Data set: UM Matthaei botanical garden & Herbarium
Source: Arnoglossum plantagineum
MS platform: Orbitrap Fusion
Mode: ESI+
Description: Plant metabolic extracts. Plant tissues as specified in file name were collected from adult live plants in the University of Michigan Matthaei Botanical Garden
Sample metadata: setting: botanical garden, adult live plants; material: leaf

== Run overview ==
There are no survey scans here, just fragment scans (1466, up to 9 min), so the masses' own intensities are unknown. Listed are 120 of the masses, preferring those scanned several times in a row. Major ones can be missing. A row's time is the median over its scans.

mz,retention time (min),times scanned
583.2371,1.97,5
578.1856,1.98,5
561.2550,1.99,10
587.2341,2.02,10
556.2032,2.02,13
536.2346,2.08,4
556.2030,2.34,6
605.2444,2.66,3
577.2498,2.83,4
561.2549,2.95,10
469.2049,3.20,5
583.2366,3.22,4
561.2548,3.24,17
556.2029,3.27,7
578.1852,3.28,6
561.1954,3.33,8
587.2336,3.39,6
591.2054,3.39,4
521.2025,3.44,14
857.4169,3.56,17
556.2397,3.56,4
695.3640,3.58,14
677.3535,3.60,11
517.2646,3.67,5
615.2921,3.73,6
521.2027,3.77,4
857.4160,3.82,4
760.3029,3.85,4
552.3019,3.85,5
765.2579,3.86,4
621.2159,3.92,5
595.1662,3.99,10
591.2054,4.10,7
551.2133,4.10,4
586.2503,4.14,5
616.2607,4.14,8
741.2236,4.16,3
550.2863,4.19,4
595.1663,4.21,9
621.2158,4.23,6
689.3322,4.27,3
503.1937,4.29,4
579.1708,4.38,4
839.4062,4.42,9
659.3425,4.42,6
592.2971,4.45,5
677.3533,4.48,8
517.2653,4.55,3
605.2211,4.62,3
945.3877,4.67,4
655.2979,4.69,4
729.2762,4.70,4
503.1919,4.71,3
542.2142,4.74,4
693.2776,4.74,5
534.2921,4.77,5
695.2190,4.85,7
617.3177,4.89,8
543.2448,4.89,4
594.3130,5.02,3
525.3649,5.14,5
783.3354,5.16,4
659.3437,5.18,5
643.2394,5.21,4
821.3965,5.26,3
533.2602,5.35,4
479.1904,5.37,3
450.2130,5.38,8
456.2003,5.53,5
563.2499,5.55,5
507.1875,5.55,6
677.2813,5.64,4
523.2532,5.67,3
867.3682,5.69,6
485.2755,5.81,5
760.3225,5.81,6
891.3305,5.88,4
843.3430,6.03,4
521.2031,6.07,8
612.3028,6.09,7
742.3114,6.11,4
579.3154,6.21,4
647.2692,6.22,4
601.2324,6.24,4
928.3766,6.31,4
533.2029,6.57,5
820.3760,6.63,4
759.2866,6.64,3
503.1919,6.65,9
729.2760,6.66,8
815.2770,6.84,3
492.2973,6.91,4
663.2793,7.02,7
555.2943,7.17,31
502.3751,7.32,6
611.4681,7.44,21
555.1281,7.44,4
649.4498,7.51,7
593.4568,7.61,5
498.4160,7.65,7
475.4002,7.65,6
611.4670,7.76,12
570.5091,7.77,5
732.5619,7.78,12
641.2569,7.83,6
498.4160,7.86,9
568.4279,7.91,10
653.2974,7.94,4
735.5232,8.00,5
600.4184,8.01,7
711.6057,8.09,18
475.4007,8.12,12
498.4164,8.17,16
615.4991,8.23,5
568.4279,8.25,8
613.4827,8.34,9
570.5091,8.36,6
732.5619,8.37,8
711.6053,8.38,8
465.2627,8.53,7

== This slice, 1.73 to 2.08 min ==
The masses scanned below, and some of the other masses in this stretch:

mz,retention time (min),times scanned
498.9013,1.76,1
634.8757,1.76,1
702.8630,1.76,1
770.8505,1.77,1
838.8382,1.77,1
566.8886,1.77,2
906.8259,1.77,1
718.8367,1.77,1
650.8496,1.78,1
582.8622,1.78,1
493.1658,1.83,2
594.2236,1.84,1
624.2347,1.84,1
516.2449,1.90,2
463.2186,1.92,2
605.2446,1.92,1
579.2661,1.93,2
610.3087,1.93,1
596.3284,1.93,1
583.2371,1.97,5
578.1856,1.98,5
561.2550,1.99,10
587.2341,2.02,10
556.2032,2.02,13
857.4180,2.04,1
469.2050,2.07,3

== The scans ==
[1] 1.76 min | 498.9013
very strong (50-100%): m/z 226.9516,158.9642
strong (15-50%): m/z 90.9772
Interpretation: Reads as salt cluster ion. Confidence 0.96.

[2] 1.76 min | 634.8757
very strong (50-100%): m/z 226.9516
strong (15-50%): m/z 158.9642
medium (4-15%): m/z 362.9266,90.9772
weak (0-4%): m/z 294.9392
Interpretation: Reads as salt cluster ion. Confidence 0.80.

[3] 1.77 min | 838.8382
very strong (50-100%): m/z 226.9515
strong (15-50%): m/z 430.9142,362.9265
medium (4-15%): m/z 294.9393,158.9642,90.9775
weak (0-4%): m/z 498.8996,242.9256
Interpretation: Reads as salt cluster ion. Confidence 0.89.

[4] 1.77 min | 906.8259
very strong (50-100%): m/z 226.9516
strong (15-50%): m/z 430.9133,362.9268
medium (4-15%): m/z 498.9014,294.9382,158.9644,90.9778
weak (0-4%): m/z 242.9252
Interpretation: Reads as salt cluster ion. Confidence 0.90.

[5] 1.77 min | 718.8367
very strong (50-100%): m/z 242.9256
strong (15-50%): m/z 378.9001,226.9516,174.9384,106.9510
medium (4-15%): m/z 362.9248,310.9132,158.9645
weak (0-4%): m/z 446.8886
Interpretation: Probably not a sample metabolite as such: salt cluster ion, C10H10O20Na10K+. Confidence 0.83.

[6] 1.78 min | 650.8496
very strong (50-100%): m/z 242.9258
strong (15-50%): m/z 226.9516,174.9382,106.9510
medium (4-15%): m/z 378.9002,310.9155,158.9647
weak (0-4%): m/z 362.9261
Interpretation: Reads as inorganic or metal-containing ion. Confidence 0.80.

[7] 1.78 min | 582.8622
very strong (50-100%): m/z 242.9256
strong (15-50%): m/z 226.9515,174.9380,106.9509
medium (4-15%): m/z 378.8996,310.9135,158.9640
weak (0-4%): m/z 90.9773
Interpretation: Reads as inorganic or metal-containing ion. Confidence 0.80.

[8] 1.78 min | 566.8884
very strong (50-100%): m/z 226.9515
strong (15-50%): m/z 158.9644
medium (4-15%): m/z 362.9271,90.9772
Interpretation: Reads as salt cluster ion. Confidence 0.80.

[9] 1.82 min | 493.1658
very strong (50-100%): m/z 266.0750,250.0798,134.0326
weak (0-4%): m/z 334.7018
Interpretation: Tentative formulas, best first: C19H29N2O13+, score 0.28. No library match.

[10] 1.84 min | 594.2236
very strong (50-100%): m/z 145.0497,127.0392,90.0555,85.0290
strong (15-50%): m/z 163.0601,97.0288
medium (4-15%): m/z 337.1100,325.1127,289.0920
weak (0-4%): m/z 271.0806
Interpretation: Composition C21H40NO18+; not identified further. Confidence 0.93.
Fragment ions:
  325.1127: C12H21O10+
  289.0920: C12H17O8+
  163.0601: C6H11O5+
  145.0497: C6H9O4+
  127.0392: C6H7O3+
  97.0288: C5H5O2+
  85.0290: C4H5O2+

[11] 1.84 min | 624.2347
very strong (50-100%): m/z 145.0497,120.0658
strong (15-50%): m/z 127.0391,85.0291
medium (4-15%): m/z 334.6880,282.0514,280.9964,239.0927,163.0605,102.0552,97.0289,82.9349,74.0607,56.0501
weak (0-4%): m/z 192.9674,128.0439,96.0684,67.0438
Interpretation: Ion formula probably C22H42NO19+. This ion alone may not settle the call. Confidence 0.71.
Fragment ions:
  239.0927: C12H15O5+
  163.0605: C6H11O5+
  145.0497: C6H9O4+
  127.0391: C6H7O3+
  120.0658: C4H10NO3+
  102.0552: C4H8NO2+
  97.0289: C5H5O2+
  85.0291: C4H5O2+
  74.0607: C3H8NO+
  56.0501: C3H6N+

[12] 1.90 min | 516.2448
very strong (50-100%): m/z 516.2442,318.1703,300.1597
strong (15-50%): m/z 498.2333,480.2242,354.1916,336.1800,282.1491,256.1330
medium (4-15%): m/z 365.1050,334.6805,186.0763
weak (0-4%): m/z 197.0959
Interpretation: Ion formula probably C24H38NO11+. This scan alone may not settle the call. Confidence 0.83.
Fragment ions:
  516.2442: precursor
  498.2333: C24H36NO10+ loss of H2O
  480.2242: C24H34NO9+ loss of 2 H2O
  354.1916: C18H28NO6+
  336.1800: C18H26NO5+
  318.1703: C18H24NO4+
  282.1491: C18H20NO2+
  256.1330: C16H18NO2+
  186.0763: C8H12NO4+

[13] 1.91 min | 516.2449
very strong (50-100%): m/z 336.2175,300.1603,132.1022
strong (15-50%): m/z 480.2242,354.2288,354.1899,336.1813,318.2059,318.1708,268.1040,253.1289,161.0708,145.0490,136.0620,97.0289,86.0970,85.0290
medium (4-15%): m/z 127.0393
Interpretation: Ion formula probably C24H38NO11+. This scan alone may not settle the call. Confidence 0.81.
Fragment ions:
  480.2242: C24H34NO9+ loss of 2 H2O
  354.2288: C19H32NO5+
  354.1899: C18H28NO6+
  336.2175: C19H30NO4+
  336.1813: C18H26NO5+
  318.2059: C19H28NO3+
  318.1708: C18H24NO4+
  268.1040: C9H18NO8+
  253.1289: C10H21O7+
  145.0490: C6H9O4+
  132.1022: C6H14NO2+
  127.0393: C6H7O3+
  97.0289: C5H5O2+
  86.0970: C5H12N+
  85.0290: C4H5O2+

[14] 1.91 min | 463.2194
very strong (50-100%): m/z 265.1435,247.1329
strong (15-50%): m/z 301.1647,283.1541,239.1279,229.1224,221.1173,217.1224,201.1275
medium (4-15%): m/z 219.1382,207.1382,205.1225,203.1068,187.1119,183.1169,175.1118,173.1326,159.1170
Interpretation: Likely formula C21H34O11 ([M+H]+, ion C21H35O11+). Confidence 0.91.
Fragment ions:
  301.1647: C15H25O6+
  283.1541: C15H23O5+
  265.1435: C15H21O4+
  247.1329: C15H19O3+
  239.1279: C13H19O4+
  229.1224: C15H17O2+
  221.1173: C13H17O3+
  219.1382: C14H19O2+
  217.1224: C14H17O2+
  207.1382: C13H19O2+
  205.1225: C13H17O2+
  203.1068: C13H15O2+
  201.1275: C14H17O+
  187.1119: C13H15O+
  183.1169: C14H15+
  175.1118: C12H15O+
  173.1326: C13H17+
  159.1170: C12H15+

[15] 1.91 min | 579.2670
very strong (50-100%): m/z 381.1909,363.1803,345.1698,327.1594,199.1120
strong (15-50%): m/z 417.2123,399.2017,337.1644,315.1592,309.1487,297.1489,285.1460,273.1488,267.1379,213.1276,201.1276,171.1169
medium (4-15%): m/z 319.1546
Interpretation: Likely formula C26H42O14 ([M+H]+, ion C26H43O14+). Confidence 0.77.
Fragment ions:
  417.2123: C20H33O9+
  399.2017: C20H31O8+
  381.1909: C20H29O7+
  337.1644: C18H25O6+
  315.1592: C19H23O4+
  309.1487: C20H21O3+
  297.1489: C19H21O3+
  273.1488: C17H21O3+
  267.1379: C18H19O2+
  213.1276: C15H17O+
  201.1276: C14H17O+
  199.1120: C14H15O+
  171.1169: C13H15+

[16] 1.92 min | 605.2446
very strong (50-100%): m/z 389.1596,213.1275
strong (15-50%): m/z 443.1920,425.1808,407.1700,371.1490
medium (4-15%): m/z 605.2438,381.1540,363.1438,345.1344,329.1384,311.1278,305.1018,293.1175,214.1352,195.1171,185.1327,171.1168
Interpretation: Ion formula probably C27H41O15+. This ion alone may not settle the call. Confidence 0.88.
Fragment ions:
  605.2438: precursor
  443.1920: C21H31O10+
  425.1808: C21H29O9+
  407.1700: C21H27O8+
  381.1540: C19H25O8+
  363.1438: C19H23O7+
  329.1384: C19H21O5+
  311.1278: C19H19O4+
  305.1018: C16H17O6+
  293.1175: C19H17O3+
  213.1275: C15H17O+
  195.1171: C15H15+
  185.1327: C14H17+
  171.1168: C13H15+

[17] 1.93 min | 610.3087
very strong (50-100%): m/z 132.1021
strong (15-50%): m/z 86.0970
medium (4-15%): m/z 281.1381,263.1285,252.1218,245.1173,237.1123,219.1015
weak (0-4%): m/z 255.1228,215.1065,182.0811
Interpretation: Tentative formulas, best first: C27H48NO14+, score 0.59. Under C27H48NO14+: assigned product ions: 281.1381 C15H21O5+, 263.1285 C15H19O4+, 245.1173 C15H17O3+, 237.1123 C13H17O4+, 219.1015 C13H15O3+. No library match.

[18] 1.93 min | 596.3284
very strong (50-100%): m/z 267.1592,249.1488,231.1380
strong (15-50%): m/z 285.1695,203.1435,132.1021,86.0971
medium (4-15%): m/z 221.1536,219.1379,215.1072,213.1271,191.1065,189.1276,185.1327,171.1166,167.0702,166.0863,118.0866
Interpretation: Tentative formulas, best first: C27H50NO13+, score 0.83. Under C27H50NO13+: assigned product ions: 285.1695 C15H25O5+, 267.1592 C15H23O4+, 249.1488 C15H21O3+, 231.1380 C15H19O2+, 221.1536 C14H21O2+, 219.1379 C14H19O2+, 215.1072 C14H15O2+, 213.1271 C15H17O+, 203.1435 C14H19O+, 191.1065 C12H15O2+, 189.1276 C13H17O+, 185.1327 C14H17+, 171.1166 C13H15+, 167.0702 C9H11O3+, 166.0863 C9H12NO2+. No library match.

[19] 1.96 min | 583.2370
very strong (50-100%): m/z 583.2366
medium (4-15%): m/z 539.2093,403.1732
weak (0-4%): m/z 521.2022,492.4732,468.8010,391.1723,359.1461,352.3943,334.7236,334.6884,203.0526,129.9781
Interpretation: Ion formula probably C26H40NaO13+. Confidence 0.77.
Fragment ions:
  583.2366: precursor
  539.2093: C24H36NaO12+ loss of C2H4O
  403.1732: C20H28NaO7+
  391.1723: C19H28NaO7+
  359.1461: C18H24NaO6+
  203.0526: C6H12NaO6+

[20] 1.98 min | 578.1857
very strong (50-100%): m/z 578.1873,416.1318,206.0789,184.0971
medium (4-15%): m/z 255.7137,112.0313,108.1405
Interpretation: Ion formula probably C25H33NNaO13+. Confidence 0.68.
Fragment ions:
  578.1873: precursor
  416.1318: C19H23NNaO8+
  206.0789: C9H13NNaO3+
  184.0971: C9H14NO3+

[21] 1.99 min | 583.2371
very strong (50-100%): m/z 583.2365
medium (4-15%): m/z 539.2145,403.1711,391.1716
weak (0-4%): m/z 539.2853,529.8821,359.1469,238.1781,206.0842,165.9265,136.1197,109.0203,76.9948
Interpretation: Composition C26H40NaO13+; not identified further. This ion alone may not settle the call.

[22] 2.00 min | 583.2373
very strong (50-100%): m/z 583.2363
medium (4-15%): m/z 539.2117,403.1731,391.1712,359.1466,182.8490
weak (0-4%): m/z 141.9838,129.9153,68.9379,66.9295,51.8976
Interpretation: Ion formula probably C26H40NaO13+.

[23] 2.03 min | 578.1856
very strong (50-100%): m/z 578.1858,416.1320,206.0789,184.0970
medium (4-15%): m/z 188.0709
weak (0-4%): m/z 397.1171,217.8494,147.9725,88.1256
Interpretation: Ion formula probably C25H33NNaO13+. Confidence 0.68.
Fragment ions:
  578.1858: precursor
  416.1320: C19H23NNaO8+
  206.0789: C9H13NNaO3+
  188.0709: C11H10NO2+
  184.0970: C9H14NO3+

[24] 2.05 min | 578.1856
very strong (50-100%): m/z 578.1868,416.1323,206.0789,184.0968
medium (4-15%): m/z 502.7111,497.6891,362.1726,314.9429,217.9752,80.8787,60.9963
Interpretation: Ion formula probably C25H33NNaO13+. Confidence 0.68.
Fragment ions:
  578.1868: precursor
  416.1323: C19H23NNaO8+
  362.1726: C21H25NNaO3+
  206.0789: C9H13NNaO3+
  184.0968: C9H14NO3+

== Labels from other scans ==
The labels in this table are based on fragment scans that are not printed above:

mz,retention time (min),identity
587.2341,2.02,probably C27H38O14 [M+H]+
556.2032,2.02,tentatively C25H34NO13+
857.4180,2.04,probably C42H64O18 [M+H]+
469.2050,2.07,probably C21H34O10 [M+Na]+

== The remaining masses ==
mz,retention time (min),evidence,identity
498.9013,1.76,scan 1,probably a salt cluster ion
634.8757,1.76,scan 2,probably a salt cluster ion
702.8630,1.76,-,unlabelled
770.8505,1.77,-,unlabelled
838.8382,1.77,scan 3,probably a salt cluster ion
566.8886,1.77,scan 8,probably a salt cluster ion
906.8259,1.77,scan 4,probably a salt cluster ion
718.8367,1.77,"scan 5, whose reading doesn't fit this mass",unlabelled
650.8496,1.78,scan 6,probably an inorganic or metal-containing ion
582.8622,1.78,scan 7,probably an inorganic or metal-containing ion
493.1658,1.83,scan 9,unlabelled
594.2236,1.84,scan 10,C21H40NO18+
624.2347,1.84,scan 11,tentatively C22H42NO19+
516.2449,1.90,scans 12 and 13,tentatively C24H38NO11+
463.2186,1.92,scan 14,probably C21H34O11 [M+H]+
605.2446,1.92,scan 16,tentatively C27H41O15+
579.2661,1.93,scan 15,probably C26H42O14 [M+H]+
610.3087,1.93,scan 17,unlabelled
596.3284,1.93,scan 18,unlabelled
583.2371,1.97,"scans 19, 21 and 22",tentatively C26H40NaO13+
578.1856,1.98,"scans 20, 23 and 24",tentatively C25H33NNaO13+
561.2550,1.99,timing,probably [M+H-H2O]+ of the molecule that gives 579.2661 (C26H42O14)

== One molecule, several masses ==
- At 1.93 min, 2 masses probably come from one molecule, C26H42O14: 579.2661 [M+H]+ and 561.2550 [M+H-H2O]+.